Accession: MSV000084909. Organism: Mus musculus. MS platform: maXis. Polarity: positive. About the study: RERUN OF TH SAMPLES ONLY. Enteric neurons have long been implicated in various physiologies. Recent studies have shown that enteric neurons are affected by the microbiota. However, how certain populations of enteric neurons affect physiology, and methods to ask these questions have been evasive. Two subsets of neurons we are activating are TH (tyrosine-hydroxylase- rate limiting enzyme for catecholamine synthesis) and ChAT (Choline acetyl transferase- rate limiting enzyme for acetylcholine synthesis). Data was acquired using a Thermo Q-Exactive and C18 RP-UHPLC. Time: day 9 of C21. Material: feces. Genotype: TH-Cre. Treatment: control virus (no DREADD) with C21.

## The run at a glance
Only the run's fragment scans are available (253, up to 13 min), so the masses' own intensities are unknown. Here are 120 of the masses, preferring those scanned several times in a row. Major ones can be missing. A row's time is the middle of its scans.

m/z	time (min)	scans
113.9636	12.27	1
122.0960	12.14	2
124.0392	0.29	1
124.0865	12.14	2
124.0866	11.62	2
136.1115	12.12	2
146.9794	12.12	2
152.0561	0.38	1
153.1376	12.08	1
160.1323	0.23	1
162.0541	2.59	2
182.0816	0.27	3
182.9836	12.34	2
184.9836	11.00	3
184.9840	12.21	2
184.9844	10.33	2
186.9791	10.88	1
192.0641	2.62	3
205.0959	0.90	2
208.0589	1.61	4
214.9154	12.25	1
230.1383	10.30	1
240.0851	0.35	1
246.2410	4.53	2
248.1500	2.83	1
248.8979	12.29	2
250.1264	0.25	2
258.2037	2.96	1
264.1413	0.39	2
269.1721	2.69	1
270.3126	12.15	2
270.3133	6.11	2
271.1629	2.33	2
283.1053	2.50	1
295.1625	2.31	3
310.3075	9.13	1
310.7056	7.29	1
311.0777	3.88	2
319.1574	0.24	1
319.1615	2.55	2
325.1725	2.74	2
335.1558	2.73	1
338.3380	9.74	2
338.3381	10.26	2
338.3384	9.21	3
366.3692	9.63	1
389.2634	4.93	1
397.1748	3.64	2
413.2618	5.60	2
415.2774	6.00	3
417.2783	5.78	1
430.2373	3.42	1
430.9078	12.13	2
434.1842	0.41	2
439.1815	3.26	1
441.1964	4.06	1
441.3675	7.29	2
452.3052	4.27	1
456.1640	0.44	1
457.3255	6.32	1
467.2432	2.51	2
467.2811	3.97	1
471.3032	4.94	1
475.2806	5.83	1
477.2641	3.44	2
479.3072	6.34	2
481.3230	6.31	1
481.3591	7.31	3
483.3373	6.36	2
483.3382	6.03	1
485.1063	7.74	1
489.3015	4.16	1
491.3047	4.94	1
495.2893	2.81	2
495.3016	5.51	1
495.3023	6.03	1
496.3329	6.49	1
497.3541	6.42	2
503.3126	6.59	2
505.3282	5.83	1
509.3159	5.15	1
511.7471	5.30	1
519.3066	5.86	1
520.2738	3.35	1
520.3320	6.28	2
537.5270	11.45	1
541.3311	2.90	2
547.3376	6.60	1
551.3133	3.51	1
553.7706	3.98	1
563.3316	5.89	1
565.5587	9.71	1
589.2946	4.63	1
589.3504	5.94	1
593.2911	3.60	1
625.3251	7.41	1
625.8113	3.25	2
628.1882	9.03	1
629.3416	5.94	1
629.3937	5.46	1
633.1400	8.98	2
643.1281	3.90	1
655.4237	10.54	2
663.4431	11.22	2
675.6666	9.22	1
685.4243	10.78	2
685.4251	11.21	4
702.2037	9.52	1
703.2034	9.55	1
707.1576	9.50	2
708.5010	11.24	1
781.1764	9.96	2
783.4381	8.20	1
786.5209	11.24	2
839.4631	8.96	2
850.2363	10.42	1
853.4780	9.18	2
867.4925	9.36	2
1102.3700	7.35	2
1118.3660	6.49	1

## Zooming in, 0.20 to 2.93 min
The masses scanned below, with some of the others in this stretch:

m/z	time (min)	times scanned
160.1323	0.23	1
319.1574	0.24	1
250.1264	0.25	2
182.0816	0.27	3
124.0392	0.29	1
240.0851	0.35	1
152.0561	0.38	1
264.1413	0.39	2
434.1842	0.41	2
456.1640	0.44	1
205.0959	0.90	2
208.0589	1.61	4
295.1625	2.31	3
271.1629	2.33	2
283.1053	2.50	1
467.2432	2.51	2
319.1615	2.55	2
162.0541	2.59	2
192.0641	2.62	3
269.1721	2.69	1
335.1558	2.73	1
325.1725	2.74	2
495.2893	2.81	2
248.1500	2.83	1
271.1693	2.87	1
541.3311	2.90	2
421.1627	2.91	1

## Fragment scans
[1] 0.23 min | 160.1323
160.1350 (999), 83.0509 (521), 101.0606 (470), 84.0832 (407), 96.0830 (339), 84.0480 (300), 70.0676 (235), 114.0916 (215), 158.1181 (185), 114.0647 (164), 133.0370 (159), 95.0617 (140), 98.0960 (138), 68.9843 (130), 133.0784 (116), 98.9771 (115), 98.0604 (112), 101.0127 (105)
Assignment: Tentative composition C8H18NO2+.

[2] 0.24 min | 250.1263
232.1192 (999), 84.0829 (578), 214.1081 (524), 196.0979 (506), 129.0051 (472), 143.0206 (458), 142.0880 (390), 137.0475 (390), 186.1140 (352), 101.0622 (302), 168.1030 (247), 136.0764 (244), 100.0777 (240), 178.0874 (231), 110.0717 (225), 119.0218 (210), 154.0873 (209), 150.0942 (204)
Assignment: Tentative composition C10H20NO6+.
Peak formulas, by exact mass: 232.1192 = C10H18NO5+ (H2O lost); 214.1081 = C10H16NO4+ (2 H2O lost); 196.0979 = C10H14NO3+ (3 H2O lost); 186.1140 = C9H16NO3+ (CH2O2 + H2O lost); 178.0874 = C10H12NO2+; 168.1030 = C9H14NO2+; 154.0873 = C8H12NO2+; 150.0942 = C9H12NO+; 142.0880 = C7H12NO2+ (C3H8O4 lost); 137.0475 = C4H9O5+ (C6H11NO lost); 136.0764 = C8H10NO+; 101.0622 = C5H9O2+ (C5H11NO4 lost); 100.0777 = C5H10NO+ (C5H10O5 lost); 84.0829 = C5H10N+ (C5H10O6 lost)

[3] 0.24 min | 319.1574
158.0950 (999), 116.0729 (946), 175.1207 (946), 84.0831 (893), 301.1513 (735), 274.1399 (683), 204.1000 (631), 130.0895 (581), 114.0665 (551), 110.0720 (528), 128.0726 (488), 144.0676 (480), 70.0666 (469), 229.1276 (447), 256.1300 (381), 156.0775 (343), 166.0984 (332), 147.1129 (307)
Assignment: Tentative composition C12H23N4O6+.
Peak formulas, by exact mass: 301.1513 = C12H21N4O5+ (H2O lost); 274.1399 = C11H20N3O5+ (CH3NO lost); 256.1300 = C11H18N3O4+ (CH5NO2 lost); 204.1000 = C7H14N3O4+ (C5H9NO2 lost); 175.1207 = C6H15N4O2+ (C6H8O4 lost); 166.0984 = C8H12N3O+ (C4H11NO5 lost); 158.0950 = C6H12N3O2+ (C6H11NO4 lost); 156.0775 = C6H10N3O2+ (C6H13NO4 lost); 147.1129 = C6H15N2O2+ (C6H8N2O4 lost); 144.0676 = C6H10NO3+ (C6H13N3O3 lost); 130.0895 = C6H12NO2+ (C6H11N3O4 lost); 128.0726 = C6H10NO2+ (C6H13N3O4 lost); 116.0729 = C5H10NO2+; 114.0665 = C4H8N3O+; 110.0720 = C5H8N3+; 84.0831 = C5H10N+; 70.0666 = C4H8N+

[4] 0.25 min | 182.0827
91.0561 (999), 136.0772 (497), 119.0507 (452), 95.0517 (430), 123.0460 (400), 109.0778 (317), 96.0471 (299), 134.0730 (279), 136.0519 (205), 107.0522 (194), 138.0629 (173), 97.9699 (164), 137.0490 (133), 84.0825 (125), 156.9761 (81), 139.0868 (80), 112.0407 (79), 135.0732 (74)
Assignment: Likely Tyrosine, NC(Cc1ccc(O)cc1)C(=O)O (C9H11NO3, [M+H]+).
Peak formulas, by exact mass: 136.0772 = C8H10NO+ tyrosine immonium; 123.0460 = C7H7O2+ (C2H5NO lost); 119.0507 = C8H7O+ (CH5NO2 lost); 112.0407 = C5H6NO2+ (C4H6O lost); 96.0471 = C5H6NO+ (C4H6O2 lost); 95.0517 = C6H7O+ (*c1ccc(O)cc1); 91.0561 = C7H7+ benzyl/tropylium; 84.0825 = C5H10N+ (C4H2O3 lost)
Possible structures for C9H11NO3 [M+H]+ (probability): Tyrosine, NC(Cc1ccc(O)cc1)C(=O)O (0.82); none of these (0.18)

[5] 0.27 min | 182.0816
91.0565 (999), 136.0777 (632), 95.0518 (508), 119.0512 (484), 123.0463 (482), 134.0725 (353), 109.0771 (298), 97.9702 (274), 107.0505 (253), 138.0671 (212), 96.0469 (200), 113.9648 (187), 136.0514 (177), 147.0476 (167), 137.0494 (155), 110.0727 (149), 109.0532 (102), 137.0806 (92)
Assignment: Likely Tyrosine, NC(Cc1ccc(O)cc1)C(=O)O (C9H11NO3, [M+H]+).
Peak formulas, by exact mass: 136.0777 = C8H10NO+ tyrosine immonium; 123.0463 = C7H7O2+ (C2H5NO lost); 119.0512 = C8H7O+ (CH5NO2 lost); 107.0505 = C7H7O+ hydroxybenzyl; 96.0469 = C5H6NO+ (C4H6O2 lost); 95.0518 = C6H7O+ (*c1ccc(O)cc1); 91.0565 = C7H7+ benzyl/tropylium
Possible structures for C9H11NO3 [M+H]+ (probability): Tyrosine, NC(Cc1ccc(O)cc1)C(=O)O (0.84); none of these (0.16)

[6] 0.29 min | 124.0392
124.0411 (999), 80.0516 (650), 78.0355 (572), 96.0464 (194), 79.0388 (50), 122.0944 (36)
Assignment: Likely nicotinic acid, O=C(O)c1cccnc1 (C6H5NO2, [M+H]+).
Peak formulas, by exact mass: 124.0411 = precursor; 96.0464 = C5H6NO+ (CO lost); 80.0516 = C5H6N+ (CO2 lost); 78.0355 = C5H4N+ (CH2O2 lost)
Possible structures for C6H5NO2 [M+H]+ (probability): nicotinic acid, O=C(O)c1cccnc1 (0.89); none of these (0.11)

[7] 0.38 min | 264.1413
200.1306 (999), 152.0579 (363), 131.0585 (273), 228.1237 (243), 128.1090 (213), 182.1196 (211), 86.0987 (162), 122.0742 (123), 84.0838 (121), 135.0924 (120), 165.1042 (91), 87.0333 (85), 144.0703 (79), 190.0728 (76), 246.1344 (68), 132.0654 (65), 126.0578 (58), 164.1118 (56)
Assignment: Tentative composition C11H22NO6+. A better scan would help confirm this.
Peak formulas, by exact mass: 246.1344 = C11H20NO5+ (H2O lost); 228.1237 = C11H18NO4+ (2 H2O lost); 200.1306 = C10H18NO3+ (CH2O2 + H2O lost); 190.0728 = C7H12NO5+ (C4H10O lost); 182.1196 = C10H16NO2+; 152.0579 = C4H10NO5+ (C7H12O lost); 132.0654 = C5H10NO3+ (C6H12O3 lost); 128.1090 = C7H14NO+ (C4H8O5 lost); 126.0578 = C6H8NO2+; 86.0987 = C5H12N+ (C6H10O6 lost)

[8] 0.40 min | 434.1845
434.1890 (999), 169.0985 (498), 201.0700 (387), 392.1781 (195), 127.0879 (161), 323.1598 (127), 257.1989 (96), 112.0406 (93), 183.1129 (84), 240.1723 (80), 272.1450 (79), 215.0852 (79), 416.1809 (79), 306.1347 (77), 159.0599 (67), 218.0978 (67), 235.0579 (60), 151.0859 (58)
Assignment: Tentative composition C17H32N5O4S2+. A better scan would help confirm this.
Peak formulas, by exact mass: 434.1890 = precursor; 416.1809 = C17H30N5O3S2+ (H2O lost); 392.1781 = C15H30N5O3S2+ (C2H2O lost); 306.1347 = C12H24N3O2S2+ (C5H8N2O2 lost); 240.1723 = C12H22N3O2+ (C5H10N2O2S2 lost); 169.0985 = C8H13N2O2+; 159.0599 = C6H11N2OS+; 127.0879 = C6H11N2O+; 112.0406 = C5H6NO2+

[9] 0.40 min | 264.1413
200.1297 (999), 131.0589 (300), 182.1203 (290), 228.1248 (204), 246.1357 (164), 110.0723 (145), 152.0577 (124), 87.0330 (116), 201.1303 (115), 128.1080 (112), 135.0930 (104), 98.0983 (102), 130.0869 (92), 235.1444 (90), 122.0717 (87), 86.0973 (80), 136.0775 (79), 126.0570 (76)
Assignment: Tentative composition C11H22NO6+. A better scan would help confirm this.
Peak formulas, by exact mass: 246.1357 = C11H20NO5+ (H2O lost); 228.1248 = C11H18NO4+ (2 H2O lost); 200.1297 = C10H18NO3+ (CH2O2 + H2O lost); 182.1203 = C10H16NO2+; 152.0577 = C4H10NO5+ (C7H12O lost); 136.0775 = C8H10NO+; 130.0869 = C6H12NO2+ (C5H10O4 lost); 128.1080 = C7H14NO+ (C4H8O5 lost); 126.0570 = C6H8NO2+; 98.0983 = C6H12N+ (C5H10O6 lost); 86.0973 = C5H12N+ (C6H10O6 lost)
Possible structures for C11H21NO6 [M+H]+ (probability): CC(C)CC(NCC(=O)C(O)C(O)CO)C(=O)O (0.12); CC(C)CC(NCC1(O)OCC(O)C1O)C(=O)O (in silico) (0.10); none of these (0.78)

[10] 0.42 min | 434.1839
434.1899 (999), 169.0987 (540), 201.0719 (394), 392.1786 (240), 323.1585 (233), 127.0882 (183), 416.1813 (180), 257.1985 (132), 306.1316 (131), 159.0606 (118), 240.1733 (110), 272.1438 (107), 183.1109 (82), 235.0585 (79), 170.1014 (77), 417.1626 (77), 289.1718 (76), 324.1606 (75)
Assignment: Likely formula C17H31N5O4S2 ([M+H]+, ion C17H32N5O4S2+). A better scan would help confirm this.
Peak formulas, by exact mass: 434.1899 = precursor; 417.1626 = C17H29N4O4S2+ (NH3 lost); 416.1813 = C17H30N5O3S2+ (H2O lost); 392.1786 = C15H30N5O3S2+ (C2H2O lost); 240.1733 = C12H22N3O2+ (C5H10N2O2S2 lost); 183.1109 = C4H15N4O4+; 169.0987 = C8H13N2O2+; 159.0606 = C6H11N2OS+; 127.0882 = C6H11N2O+

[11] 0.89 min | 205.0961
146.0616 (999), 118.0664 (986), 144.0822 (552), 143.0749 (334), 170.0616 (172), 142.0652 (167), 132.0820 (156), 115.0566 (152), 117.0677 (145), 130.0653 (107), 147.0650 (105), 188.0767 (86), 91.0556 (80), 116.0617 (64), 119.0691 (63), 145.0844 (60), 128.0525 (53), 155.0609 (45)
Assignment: Likely Tryptophan, NC(Cc1c[nH]c2ccccc12)C(=O)O (C11H12N2O2, [M+H]+).
Peak formulas, by exact mass: 170.0616 = C11H8NO+ (H2O + NH3 lost); 155.0609 = C10H7N2+; 146.0616 = C9H8NO+ (C2H5NO lost); 144.0822 = C10H10N+ (CH3NO2 lost); 142.0652 = C10H8N+ (CH5NO2 lost); 132.0820 = C9H10N+ (*Cc1c[nH]c2ccccc12); 130.0653 = C9H8N+ indolylmethyl (quinolinium); 128.0525 = C9H6N+ (C2H7NO2 lost); 118.0664 = C8H8N+ (*c1c[nH]c2ccccc12); 117.0677 = C4H9N2O2+ (C7H4 lost); 115.0566 = C9H7+ (C2H6N2O2 lost); 91.0556 = C7H7+ (C4H6N2O2 lost)
Possible structures for C11H12N2O2 [M+H]+ (probability): Tryptophan, NC(Cc1c[nH]c2ccccc12)C(=O)O (0.71); none of these (0.29)

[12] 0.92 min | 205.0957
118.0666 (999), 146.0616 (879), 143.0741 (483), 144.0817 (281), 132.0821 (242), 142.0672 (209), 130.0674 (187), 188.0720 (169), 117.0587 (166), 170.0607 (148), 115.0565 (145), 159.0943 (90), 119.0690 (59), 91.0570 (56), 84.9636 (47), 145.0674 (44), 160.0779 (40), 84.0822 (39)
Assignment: Tentatively Tryptophan, NC(Cc1c[nH]c2ccccc12)C(=O)O (C11H12N2O2, [M+H]+). A better scan would help confirm this.
Peak formulas, by exact mass: 188.0720 = C11H10NO2+ (NH3 lost); 170.0607 = C11H8NO+ (H2O + NH3 lost); 159.0943 = C10H11N2+ (CH2O2 lost); 146.0616 = C9H8NO+ (C2H5NO lost); 145.0674 = C10H9O+ (CH4N2O lost); 144.0817 = C10H10N+ (CH3NO2 lost); 142.0672 = C10H8N+ (CH5NO2 lost); 132.0821 = C9H10N+ (C2H3NO2 lost); 130.0674 = C9H8N+ (C2H5NO2 lost); 118.0666 = C8H8N+ (C3H5NO2 lost); 115.0565 = C9H7+ (C2H6N2O2 lost); 91.0570 = C7H7+ (C4H6N2O2 lost)
Possible structures for C11H12N2O2 [M+H]+ (probability): Tryptophan, NC(Cc1c[nH]c2ccccc12)C(=O)O (0.62); none of these (0.38)

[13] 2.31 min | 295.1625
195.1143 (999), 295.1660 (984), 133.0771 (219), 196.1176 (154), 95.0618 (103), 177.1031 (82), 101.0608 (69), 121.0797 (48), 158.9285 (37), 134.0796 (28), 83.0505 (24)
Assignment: Likely formula C15H22N2O4 ([M+H]+, ion C15H23N2O4+).
Peak formulas, by exact mass: 295.1660 = precursor; 195.1143 = C10H15N2O2+ (C5H8O2 lost); 177.1031 = C10H13N2O+ (C5H10O3 lost); 133.0771 = C8H9N2+ (C7H14O4 lost); 101.0608 = C5H9O2+ (C10H14N2O2 lost); 95.0618 = C5H7N2+

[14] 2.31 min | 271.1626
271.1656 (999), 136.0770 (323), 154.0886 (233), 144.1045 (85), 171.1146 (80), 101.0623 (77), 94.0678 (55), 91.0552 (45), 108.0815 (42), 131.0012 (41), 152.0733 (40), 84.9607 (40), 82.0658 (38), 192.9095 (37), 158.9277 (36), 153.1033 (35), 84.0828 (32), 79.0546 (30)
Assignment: Likely formula C13H22N2O4 ([M+H]+, ion C13H23N2O4+). A better scan would help confirm this.
Peak formulas, by exact mass: 271.1656 = precursor; 171.1146 = C8H15N2O2+ (C5H8O2 lost); 154.0886 = C8H12NO2+ (C5H11NO2 lost); 153.1033 = C8H13N2O+ (C5H10O3 lost); 152.0733 = C8H10NO2+ (C5H13NO2 lost); 144.1045 = C7H14NO2+ (C6H9NO2 lost); 136.0770 = C8H10NO+ (C5H13NO3 lost); 108.0815 = C7H10N+ (C6H13NO4 lost); 101.0623 = C5H9O2+ (C8H14N2O2 lost); 94.0678 = C6H8N+ (C7H15NO4 lost); 91.0552 = C7H7+ (C6H16N2O4 lost); 84.0828 = C5H10N+ (C8H13NO4 lost); 82.0658 = C5H8N+ (C8H15NO4 lost); 79.0546 = C6H7+ (C7H16N2O4 lost)

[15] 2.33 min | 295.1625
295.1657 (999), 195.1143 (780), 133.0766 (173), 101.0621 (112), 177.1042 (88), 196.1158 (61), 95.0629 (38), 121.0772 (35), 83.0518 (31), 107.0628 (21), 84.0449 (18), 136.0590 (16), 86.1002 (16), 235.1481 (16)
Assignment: Tentative composition C15H23N2O4+.
Peak formulas, by exact mass: 295.1657 = precursor; 195.1143 = C10H15N2O2+ (C5H8O2 lost); 177.1042 = C10H13N2O+ (C5H10O3 lost); 133.0766 = C8H9N2+ (C7H14O4 lost); 121.0772 = C7H9N2+ (C8H14O4 lost); 101.0621 = C5H9O2+ (C10H14N2O2 lost); 95.0629 = C5H7N2+

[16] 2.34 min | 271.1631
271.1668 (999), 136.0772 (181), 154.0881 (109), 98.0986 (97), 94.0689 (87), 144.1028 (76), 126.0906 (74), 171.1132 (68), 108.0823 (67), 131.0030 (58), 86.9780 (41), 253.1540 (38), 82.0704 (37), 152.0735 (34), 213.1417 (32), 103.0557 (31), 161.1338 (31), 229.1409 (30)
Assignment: Likely formula C13H22N2O4 ([M+H]+, ion C13H23N2O4+).
Peak formulas, by exact mass: 271.1668 = precursor; 171.1132 = C8H15N2O2+ (C5H8O2 lost); 161.1338 = C12H17+ (CH6N2O4 lost); 154.0881 = C8H12NO2+ (C5H11NO2 lost); 152.0735 = C8H10NO2+ (C5H13NO2 lost); 144.1028 = C7H14NO2+ (C6H9NO2 lost); 136.0772 = C8H10NO+ (C5H13NO3 lost); 108.0823 = C7H10N+ (C6H13NO4 lost); 103.0557 = C8H7+; 98.0986 = C6H12N+ (C7H11NO4 lost)
Possible structures for C13H22N2O4 [M+H]+ (probability): O=C(O)CCCCN=CCC=NCCCCC(=O)O (in silico) (0.10); none of these (0.90)

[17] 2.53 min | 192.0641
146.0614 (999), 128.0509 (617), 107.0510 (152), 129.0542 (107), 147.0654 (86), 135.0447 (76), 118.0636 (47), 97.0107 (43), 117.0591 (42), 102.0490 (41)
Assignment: Likely (2-oxo-2,3-dihydro-1H-indol-3-yl)acetic acid, O=C(O)CC1C(O)=Nc2ccccc21 (C10H9NO3, [M+H]+).
Peak formulas, by exact mass: 146.0614 = C9H8NO+ (CH2O2 lost); 135.0447 = C8H7O2+ (C2H3NO lost); 128.0509 = C9H6N+ (CH2O2 + H2O lost); 107.0510 = C7H7O+ (C3H3NO2 lost)
Possible structures for C10H9NO3 [M+H]+ (probability): (2-oxo-2,3-dihydro-1H-indol-3-yl)acetic acid, O=C(O)CC1C(O)=Nc2ccccc21 (0.86); none of these (0.14)

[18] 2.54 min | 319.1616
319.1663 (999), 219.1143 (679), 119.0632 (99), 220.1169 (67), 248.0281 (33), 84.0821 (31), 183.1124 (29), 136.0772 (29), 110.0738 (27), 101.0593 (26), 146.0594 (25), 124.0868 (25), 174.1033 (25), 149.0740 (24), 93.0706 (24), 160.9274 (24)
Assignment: Tentative composition C17H23N2O4+. A better scan would help confirm this.
Peak formulas, by exact mass: 319.1663 = precursor; 219.1143 = C12H15N2O2+ (C5H8O2 lost); 136.0772 = C8H10NO+ (C9H13NO3 lost); 119.0632 = C7H7N2+; 84.0821 = C5H10N+

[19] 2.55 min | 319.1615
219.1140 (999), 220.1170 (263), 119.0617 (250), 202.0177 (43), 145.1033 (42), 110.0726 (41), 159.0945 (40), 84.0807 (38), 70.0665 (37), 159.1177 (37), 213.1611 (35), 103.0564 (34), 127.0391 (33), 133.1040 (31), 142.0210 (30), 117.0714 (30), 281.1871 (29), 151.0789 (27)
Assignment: Tentative composition C17H23N2O4+. A better scan would help confirm this.
Peak formulas, by exact mass: 219.1140 = C12H15N2O2+ (C5H8O2 lost); 145.1033 = C11H13+ (C6H10N2O4 lost); 119.0617 = C7H7N2+

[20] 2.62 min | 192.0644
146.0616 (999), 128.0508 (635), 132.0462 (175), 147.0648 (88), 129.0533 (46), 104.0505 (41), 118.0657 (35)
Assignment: Likely (2-oxo-2,3-dihydro-1H-indol-3-yl)acetic acid, O=C(O)CC1C(O)=Nc2ccccc21 (C10H9NO3, [M+H]+).
Peak formulas, by exact mass: 146.0616 = C9H8NO+ (CH2O2 lost); 132.0462 = C8H6NO+ (*C1C(O)=Nc2ccccc21); 128.0508 = C9H6N+ (CH2O2 + H2O lost); 104.0505 = C7H6N+ (C3H4O3 lost)
Possible structures for C10H9NO3 [M+H]+ (probability): (2-oxo-2,3-dihydro-1H-indol-3-yl)acetic acid, O=C(O)CC1C(O)=Nc2ccccc21 (0.88); none of these (0.12)

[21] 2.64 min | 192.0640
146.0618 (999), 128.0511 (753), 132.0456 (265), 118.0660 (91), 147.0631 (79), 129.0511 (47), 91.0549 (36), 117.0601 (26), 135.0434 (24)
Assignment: Likely (2-oxo-2,3-dihydro-1H-indol-3-yl)acetic acid, O=C(O)CC1C(O)=Nc2ccccc21 (C10H9NO3, [M+H]+). Class: Indoles and derivatives.
Peak formulas, by exact mass: 146.0618 = C9H8NO+ (CH2O2 lost); 132.0456 = C8H6NO+ (*C1C(O)=Nc2ccccc21); 128.0511 = C9H6N+ (CH2O2 + H2O lost); 118.0660 = C8H8N+ (C2H2O3 lost)
Possible structures for C10H9NO3 [M+H]+ (probability): (2-oxo-2,3-dihydro-1H-indol-3-yl)acetic acid, O=C(O)CC1C(O)=Nc2ccccc21 (0.88); none of these (0.12)

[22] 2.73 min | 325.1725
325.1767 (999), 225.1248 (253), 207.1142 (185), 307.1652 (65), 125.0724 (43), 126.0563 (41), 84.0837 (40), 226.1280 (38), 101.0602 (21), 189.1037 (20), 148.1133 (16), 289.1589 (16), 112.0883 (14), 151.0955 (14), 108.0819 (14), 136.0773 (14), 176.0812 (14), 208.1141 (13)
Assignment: Tentative composition C16H25N2O5+. A better scan would help confirm this.
Peak formulas, by exact mass: 325.1767 = precursor; 307.1652 = C16H23N2O4+ (H2O lost); 289.1589 = C16H21N2O3+ (2 H2O lost); 225.1248 = C11H17N2O3+ (C5H8O2 lost); 208.1141 = C15H14N+; 207.1142 = C11H15N2O2+ (C5H10O3 lost); 189.1037 = C11H13N2O+ (C5H12O4 lost); 148.1133 = C10H14N+ (C6H11NO5 lost); 136.0773 = C8H10NO+ (C8H15NO4 lost); 126.0563 = C6H8NO2+ (C10H17NO3 lost); 125.0724 = C6H9N2O+; 108.0819 = C7H10N+; 101.0602 = C5H9O2+

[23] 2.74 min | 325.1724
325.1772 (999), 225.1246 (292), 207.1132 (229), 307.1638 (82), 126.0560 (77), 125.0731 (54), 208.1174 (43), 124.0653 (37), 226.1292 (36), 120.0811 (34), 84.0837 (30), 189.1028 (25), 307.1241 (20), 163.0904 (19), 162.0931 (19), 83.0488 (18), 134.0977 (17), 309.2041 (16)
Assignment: Tentative composition C16H25N2O5+. A better scan would help confirm this.
Peak formulas, by exact mass: 325.1772 = precursor; 225.1246 = C11H17N2O3+ (C5H8O2 lost); 207.1132 = C11H15N2O2+ (C5H10O3 lost); 189.1028 = C11H13N2O+ (C5H12O4 lost); 162.0931 = C10H12NO+ (C6H13NO4 lost); 134.0977 = C9H12N+ (C7H13NO5 lost); 126.0560 = C6H8NO2+ (C10H17NO3 lost); 125.0731 = C6H9N2O+; 120.0811 = C8H10N+; 83.0488 = C5H7O+

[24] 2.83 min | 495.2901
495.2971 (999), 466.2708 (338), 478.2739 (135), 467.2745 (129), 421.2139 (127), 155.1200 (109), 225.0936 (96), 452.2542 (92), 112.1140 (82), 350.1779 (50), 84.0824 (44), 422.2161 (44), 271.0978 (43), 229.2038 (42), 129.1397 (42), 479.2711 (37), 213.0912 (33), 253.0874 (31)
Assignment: Likely formula C28H38N4O4 ([M+H]+, ion C28H39N4O4+).
Peak formulas, by exact mass: 495.2971 = precursor; 479.2711 = C27H35N4O4+ (CH4 lost); 478.2739 = C28H36N3O4+ (NH3 lost); 466.2708 = C27H36N3O4+ (CH3N lost); 452.2542 = C26H34N3O4+ (C2H5N lost); 421.2139 = C25H29N2O4+ (C3H10N2 lost); 350.1779 = C22H24NO3+ (C6H15N3O lost); 253.0874 = C16H13O3+; 229.2038 = C11H25N4O+; 225.0936 = C15H13O2+; 155.1200 = C8H15N2O+; 129.1397 = C7H17N2+; 112.1140 = C7H14N+; 84.0824 = C5H10N+
Possible structures for C28H38N4O4 [M+H]+ (probability): O=C1CC2NCCCNCCCCN(CCCN1)C(=O)CCc1ccc(O)c(c1)Oc1ccc2cc1 (in silico) (0.17); none of these (0.83)

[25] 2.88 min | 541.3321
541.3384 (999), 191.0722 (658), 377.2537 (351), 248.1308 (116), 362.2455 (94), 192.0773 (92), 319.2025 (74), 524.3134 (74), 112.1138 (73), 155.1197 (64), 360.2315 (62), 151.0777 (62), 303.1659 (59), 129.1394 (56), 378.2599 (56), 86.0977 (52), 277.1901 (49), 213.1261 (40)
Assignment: Likely formula C30H44N4O5 ([M+H]+, ion C30H45N4O5+).
Peak formulas, by exact mass: 541.3384 = precursor; 524.3134 = C30H42N3O5+ (NH3 lost); 377.2537 = C26H33O2+ (C4H12N4O3 lost); 362.2455 = C20H32N3O3+ (C10H13NO2 lost); 360.2315 = C20H30N3O3+ (C10H15NO2 lost); 277.1901 = C11H25N4O4+; 248.1308 = C14H18NO3+; 213.1261 = C10H17N2O3+; 191.0722 = C11H11O3+; 155.1197 = C8H15N2O+; 151.0777 = C9H11O2+; 129.1394 = C7H17N2+; 112.1138 = C7H14N+; 86.0977 = C5H12N+

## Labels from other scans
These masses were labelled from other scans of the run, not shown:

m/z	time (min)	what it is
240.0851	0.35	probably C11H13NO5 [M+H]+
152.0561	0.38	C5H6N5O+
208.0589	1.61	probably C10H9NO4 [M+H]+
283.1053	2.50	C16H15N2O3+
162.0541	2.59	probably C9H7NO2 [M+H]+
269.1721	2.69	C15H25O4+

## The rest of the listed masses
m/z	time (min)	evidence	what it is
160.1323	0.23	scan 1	tentatively C8H18NO2+
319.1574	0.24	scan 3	tentatively C12H23N4O6+
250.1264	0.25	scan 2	tentatively C10H20NO6+
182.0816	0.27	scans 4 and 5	likely Tyrosine, C9H11NO3 [M+H]+
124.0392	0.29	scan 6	likely nicotinic acid, C6H5NO2 [M+H]+
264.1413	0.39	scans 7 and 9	tentatively C11H22NO6+
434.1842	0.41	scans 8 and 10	probably C17H31N5O4S2 [M+H]+
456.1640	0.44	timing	probably [M+Na]+ of the molecule that gives 434.1842 (C17H31N5O4S2)
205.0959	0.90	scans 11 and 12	likely Tryptophan, C11H12N2O2 [M+H]+
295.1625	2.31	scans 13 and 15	probably C15H22N2O4 [M+H]+
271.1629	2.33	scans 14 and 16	probably C13H22N2O4 [M+H]+
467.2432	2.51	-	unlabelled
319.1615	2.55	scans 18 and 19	tentatively C17H23N2O4+
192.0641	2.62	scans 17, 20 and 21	likely (2-oxo-2,3-dihydro-1H-indol-3-yl)acetic acid, C10H9NO3 [M+H]+
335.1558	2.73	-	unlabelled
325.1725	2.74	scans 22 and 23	tentatively C16H25N2O5+
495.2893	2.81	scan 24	probably C28H38N4O4 [M+H]+
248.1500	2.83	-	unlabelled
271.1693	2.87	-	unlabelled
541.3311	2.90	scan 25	probably C30H44N4O5 [M+H]+
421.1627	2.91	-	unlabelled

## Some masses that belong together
- At 0.41 min, 2 masses probably come from one molecule, C17H31N5O4S2: 434.1842 [M+H]+ and 456.1640 [M+Na]+.